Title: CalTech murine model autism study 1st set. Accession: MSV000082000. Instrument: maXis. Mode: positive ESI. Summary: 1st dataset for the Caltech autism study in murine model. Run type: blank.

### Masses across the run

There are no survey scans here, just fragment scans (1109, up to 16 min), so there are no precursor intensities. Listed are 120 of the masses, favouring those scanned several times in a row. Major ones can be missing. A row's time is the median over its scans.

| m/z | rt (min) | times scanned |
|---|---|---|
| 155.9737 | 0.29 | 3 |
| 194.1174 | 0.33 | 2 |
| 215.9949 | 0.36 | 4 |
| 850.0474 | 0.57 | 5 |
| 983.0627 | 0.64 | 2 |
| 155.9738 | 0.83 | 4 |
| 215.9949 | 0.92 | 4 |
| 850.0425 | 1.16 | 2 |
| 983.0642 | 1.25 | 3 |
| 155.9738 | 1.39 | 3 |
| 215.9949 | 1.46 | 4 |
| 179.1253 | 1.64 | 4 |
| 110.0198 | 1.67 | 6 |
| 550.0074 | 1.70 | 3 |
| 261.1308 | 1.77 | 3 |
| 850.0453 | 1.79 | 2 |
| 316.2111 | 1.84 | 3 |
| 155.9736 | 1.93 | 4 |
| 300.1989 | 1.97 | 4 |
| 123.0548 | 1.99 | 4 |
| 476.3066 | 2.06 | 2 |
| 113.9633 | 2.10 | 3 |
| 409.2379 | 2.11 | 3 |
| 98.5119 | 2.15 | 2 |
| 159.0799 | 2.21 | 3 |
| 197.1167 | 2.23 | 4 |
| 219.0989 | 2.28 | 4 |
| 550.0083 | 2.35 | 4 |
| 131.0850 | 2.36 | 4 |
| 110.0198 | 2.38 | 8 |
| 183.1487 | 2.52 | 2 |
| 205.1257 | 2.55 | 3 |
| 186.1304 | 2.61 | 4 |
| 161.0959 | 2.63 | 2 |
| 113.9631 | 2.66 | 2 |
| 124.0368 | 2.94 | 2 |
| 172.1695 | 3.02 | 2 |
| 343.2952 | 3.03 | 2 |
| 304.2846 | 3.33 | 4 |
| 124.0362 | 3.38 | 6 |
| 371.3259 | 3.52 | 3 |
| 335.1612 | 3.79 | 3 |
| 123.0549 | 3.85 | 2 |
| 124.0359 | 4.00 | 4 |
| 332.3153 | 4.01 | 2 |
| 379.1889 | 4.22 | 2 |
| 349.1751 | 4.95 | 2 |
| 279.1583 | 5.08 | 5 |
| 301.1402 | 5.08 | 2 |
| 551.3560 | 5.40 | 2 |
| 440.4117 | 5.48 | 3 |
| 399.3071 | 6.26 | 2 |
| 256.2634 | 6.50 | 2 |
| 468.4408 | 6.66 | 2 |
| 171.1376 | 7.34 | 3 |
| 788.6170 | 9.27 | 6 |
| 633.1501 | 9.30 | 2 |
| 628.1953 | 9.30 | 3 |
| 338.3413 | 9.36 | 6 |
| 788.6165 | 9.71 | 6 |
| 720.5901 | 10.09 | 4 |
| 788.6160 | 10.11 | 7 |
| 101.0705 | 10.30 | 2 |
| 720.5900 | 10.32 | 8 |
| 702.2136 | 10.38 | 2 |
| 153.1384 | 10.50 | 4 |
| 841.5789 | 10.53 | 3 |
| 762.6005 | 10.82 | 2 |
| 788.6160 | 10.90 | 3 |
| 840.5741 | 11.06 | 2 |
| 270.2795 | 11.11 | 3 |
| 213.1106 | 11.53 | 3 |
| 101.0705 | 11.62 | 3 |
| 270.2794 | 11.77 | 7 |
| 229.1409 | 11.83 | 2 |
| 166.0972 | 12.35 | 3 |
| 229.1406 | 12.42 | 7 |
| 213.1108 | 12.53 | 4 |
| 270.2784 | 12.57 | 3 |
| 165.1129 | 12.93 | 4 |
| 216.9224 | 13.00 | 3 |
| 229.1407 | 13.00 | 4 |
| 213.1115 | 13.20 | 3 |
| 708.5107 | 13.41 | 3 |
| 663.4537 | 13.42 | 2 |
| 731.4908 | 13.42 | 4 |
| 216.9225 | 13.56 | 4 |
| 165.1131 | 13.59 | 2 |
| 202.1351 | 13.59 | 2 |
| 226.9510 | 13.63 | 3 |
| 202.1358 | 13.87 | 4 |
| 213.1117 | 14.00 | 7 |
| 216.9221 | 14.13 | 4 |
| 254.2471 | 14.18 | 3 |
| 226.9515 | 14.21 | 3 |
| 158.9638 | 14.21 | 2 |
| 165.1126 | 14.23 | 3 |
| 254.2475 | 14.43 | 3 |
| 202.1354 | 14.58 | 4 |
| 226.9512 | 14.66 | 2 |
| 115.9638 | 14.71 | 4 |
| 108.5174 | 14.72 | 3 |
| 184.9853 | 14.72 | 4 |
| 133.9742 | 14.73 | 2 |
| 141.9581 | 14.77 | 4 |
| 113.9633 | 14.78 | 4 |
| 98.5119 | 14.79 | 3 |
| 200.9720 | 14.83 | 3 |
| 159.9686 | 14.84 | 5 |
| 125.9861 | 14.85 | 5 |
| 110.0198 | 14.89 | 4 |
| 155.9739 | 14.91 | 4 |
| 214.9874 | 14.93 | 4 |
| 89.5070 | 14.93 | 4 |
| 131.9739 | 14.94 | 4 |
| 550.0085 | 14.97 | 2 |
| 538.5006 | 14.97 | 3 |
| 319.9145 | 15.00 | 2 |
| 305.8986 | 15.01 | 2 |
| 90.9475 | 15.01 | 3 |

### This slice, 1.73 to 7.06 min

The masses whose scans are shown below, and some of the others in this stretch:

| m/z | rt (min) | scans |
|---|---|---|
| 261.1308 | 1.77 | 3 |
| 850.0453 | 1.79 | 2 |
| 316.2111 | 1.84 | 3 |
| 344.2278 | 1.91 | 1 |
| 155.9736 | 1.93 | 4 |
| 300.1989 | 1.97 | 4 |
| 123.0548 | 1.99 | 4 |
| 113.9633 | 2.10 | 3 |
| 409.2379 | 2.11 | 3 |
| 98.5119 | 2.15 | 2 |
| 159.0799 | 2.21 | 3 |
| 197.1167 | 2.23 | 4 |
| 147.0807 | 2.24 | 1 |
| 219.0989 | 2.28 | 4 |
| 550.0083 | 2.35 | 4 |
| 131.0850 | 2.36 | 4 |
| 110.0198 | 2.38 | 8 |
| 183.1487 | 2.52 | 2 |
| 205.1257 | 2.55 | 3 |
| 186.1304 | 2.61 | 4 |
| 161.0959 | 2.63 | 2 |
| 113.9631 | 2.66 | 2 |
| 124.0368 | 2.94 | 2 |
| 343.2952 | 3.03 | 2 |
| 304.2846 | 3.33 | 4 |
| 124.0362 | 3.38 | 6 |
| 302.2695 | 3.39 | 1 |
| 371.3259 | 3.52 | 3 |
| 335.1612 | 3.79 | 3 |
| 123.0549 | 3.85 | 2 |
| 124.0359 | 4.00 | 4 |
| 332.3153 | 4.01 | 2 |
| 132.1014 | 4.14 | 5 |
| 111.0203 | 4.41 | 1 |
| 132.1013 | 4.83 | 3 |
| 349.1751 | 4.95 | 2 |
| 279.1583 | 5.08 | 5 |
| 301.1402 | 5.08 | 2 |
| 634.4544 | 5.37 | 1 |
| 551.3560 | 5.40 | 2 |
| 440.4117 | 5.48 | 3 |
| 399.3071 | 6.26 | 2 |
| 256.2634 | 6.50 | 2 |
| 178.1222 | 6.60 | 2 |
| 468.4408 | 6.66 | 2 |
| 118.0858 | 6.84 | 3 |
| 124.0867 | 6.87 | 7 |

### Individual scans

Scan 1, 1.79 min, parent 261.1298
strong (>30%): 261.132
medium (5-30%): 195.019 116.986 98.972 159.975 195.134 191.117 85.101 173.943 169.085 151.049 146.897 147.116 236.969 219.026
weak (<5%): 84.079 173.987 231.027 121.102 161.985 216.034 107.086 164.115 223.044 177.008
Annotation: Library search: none. Formula: undetermined.

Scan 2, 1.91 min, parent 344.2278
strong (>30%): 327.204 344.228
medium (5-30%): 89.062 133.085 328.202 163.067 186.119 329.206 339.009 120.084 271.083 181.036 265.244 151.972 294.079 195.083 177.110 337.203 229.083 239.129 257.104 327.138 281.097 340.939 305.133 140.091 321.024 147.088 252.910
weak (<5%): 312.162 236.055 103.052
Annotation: Best ion formula, uncertain: C14H34NO8+. The call may need more than this one scan.

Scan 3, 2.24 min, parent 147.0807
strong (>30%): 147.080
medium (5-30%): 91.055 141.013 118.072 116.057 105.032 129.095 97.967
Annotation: Best ion formula, uncertain: C10H11O+.

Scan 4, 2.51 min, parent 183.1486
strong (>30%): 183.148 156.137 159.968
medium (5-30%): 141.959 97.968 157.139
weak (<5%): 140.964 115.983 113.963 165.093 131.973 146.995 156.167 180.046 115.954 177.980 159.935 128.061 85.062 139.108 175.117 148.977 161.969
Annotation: C10H19N2O+; most likely C10H18N2O as [M+H]+. No structure assigned.
Annotated peaks:
  156.137 = C9H18NO+ (loss of HCN)
  183.148 = C10H19N2O+ precursor

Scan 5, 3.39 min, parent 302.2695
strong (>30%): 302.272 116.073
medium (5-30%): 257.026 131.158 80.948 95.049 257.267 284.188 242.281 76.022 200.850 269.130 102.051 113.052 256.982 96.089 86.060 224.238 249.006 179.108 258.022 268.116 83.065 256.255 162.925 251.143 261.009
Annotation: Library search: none. Formula: undetermined.

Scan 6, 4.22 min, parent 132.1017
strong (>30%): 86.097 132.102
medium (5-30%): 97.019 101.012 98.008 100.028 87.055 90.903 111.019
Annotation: C6H14NO2+; most likely C6H13NO2 as [M+H]+. No structure assigned. Likely class: Carboxylic acids and derivatives.
Chance of each structure for C6H13NO2 [M+H]+:
  13% Isoleucine, CCC(C)C(N)C(=O)O
  5% Leucine, CC(C)CC(N)C(=O)O
  82% other
Annotated peaks:
  86.097 = C5H12N+ (loss of CH2O2)
  132.102 = C6H14NO2+ precursor

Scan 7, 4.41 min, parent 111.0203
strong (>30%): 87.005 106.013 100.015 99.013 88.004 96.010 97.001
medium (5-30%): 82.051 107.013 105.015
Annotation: Best ion formula, uncertain: C2H8O3P+. Some main peaks are unassigned, so the spectrum may be mixed.

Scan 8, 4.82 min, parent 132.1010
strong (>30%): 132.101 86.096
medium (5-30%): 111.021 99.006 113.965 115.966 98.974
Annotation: C6H14NO2+; most likely C6H13NO2 as [M+H]+. No structure assigned. Likely class: Carboxylic acids and derivatives.
Chance of each structure for C6H13NO2 [M+H]+:
  27% Leucine, CC(C)CC(N)C(=O)O
  6% Isoleucine, CCC(C)C(N)C(=O)O
  67% other
Annotated peaks:
  86.096 = C5H12N+ (loss of CH2O2)
  132.101 = C6H14NO2+ precursor

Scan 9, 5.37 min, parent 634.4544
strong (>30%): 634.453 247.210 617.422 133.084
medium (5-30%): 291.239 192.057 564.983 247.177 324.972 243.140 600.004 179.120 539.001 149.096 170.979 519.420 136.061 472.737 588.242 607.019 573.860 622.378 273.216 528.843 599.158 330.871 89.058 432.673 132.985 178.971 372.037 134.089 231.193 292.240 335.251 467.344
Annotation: Best ion formula, uncertain: C33H64NO10+.

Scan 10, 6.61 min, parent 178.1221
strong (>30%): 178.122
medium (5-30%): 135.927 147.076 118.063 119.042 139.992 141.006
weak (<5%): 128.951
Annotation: Best ion formula, uncertain: C11H16NO+. This scan alone may not settle the call.

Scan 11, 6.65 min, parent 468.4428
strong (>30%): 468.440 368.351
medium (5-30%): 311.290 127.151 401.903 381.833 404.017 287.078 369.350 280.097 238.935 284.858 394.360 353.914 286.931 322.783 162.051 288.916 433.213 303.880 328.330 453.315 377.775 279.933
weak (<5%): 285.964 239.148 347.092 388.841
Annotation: Best ion formula, uncertain: C29H58NO3+. This scan alone may not settle the call.

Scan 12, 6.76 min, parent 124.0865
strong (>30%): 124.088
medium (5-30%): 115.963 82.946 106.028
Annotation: Best ion formula, uncertain: C6H10N3+.

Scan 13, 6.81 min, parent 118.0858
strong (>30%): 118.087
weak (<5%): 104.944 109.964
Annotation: Best ion formula, uncertain: C5H12NO2+. This scan alone may not settle the call.

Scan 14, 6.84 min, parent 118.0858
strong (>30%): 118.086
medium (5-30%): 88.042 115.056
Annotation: Best ion formula, uncertain: C5H12NO2+. This scan alone may not settle the call.

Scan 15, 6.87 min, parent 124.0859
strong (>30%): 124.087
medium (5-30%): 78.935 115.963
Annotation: Ion formula C6H10N3+; adduct and structure open. This scan alone may not settle the call.

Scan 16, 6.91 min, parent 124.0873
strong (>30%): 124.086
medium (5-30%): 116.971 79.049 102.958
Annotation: Best ion formula, uncertain: C6H10N3+. This scan alone may not settle the call.

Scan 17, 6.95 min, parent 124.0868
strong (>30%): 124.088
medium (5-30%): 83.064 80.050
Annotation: Ion formula C6H10N3+; adduct and structure open. This scan alone may not settle the call.

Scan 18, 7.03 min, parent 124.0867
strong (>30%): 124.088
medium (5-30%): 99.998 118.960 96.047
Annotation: Best ion formula, uncertain: C6H10N3+.

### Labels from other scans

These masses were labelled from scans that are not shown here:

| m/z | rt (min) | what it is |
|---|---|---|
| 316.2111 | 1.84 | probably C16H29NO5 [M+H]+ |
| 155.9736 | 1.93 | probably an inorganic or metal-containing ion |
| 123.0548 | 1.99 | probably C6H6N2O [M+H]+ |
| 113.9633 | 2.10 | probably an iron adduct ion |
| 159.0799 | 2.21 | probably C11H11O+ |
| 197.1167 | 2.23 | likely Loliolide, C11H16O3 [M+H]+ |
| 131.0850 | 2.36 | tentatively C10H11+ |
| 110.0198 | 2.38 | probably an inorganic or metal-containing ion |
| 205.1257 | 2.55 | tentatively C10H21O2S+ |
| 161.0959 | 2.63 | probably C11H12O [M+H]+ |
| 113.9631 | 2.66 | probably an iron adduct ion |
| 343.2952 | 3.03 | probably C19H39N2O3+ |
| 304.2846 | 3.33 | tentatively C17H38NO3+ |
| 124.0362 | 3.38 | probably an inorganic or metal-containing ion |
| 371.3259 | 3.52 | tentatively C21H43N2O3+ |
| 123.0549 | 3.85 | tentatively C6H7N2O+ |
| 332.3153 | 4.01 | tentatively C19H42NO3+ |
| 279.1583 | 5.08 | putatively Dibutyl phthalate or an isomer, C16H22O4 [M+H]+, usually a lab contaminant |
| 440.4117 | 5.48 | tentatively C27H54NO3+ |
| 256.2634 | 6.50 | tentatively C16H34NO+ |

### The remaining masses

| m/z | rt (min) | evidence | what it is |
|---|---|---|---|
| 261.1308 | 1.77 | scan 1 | unknown |
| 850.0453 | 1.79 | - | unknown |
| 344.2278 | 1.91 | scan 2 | tentatively C14H34NO8+ |
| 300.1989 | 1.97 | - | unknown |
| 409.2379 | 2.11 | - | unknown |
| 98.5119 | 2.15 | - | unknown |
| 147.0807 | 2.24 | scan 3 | tentatively C10H11O+ |
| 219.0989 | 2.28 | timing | probably [M+Na]+ of the molecule that gives 197.1167 (likely Loliolide) |
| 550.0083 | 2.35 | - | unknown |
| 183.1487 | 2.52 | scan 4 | probably C10H18N2O [M+H]+ |
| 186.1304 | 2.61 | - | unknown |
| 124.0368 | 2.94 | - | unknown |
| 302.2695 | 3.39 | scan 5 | unknown |
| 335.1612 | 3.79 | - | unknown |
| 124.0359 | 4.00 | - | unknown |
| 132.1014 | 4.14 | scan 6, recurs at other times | probably C6H13NO2 [M+H]+ (perhaps background, or a peak's tail) |
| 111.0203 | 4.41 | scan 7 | tentatively C2H8O3P+ (the spectrum may be mixed) |
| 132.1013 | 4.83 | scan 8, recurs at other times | probably C6H13NO2 [M+H]+ (perhaps background, or a peak's tail) |
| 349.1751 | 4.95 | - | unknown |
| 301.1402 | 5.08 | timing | probably [M+Na]+ of the molecule that gives 279.1583 (putatively Dibutyl phthalate or an isomer), usually a lab contaminant |
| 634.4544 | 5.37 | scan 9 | tentatively C33H64NO10+ |
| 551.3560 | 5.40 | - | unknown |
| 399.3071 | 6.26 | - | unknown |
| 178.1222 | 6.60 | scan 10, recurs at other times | tentatively C11H16NO+ (perhaps background, or a peak's tail) |
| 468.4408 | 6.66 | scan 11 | tentatively C29H58NO3+ |
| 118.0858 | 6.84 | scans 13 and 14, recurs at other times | tentatively C5H12NO2+ (perhaps background, or a peak's tail) |
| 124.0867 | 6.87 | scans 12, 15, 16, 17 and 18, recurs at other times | tentatively C6H10N3+ (perhaps background, or a peak's tail) |

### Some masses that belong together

- At 2.23 min, 2 masses probably come from one molecule, likely Loliolide (C11H16O3): 197.1167 [M+H]+ and 219.0989 [M+Na]+.
- At 5.08 min, 2 masses probably come from one molecule, putatively Dibutyl phthalate or an isomer (C16H22O4), usually a lab contaminant: 279.1583 [M+H]+ and 301.1402 [M+Na]+.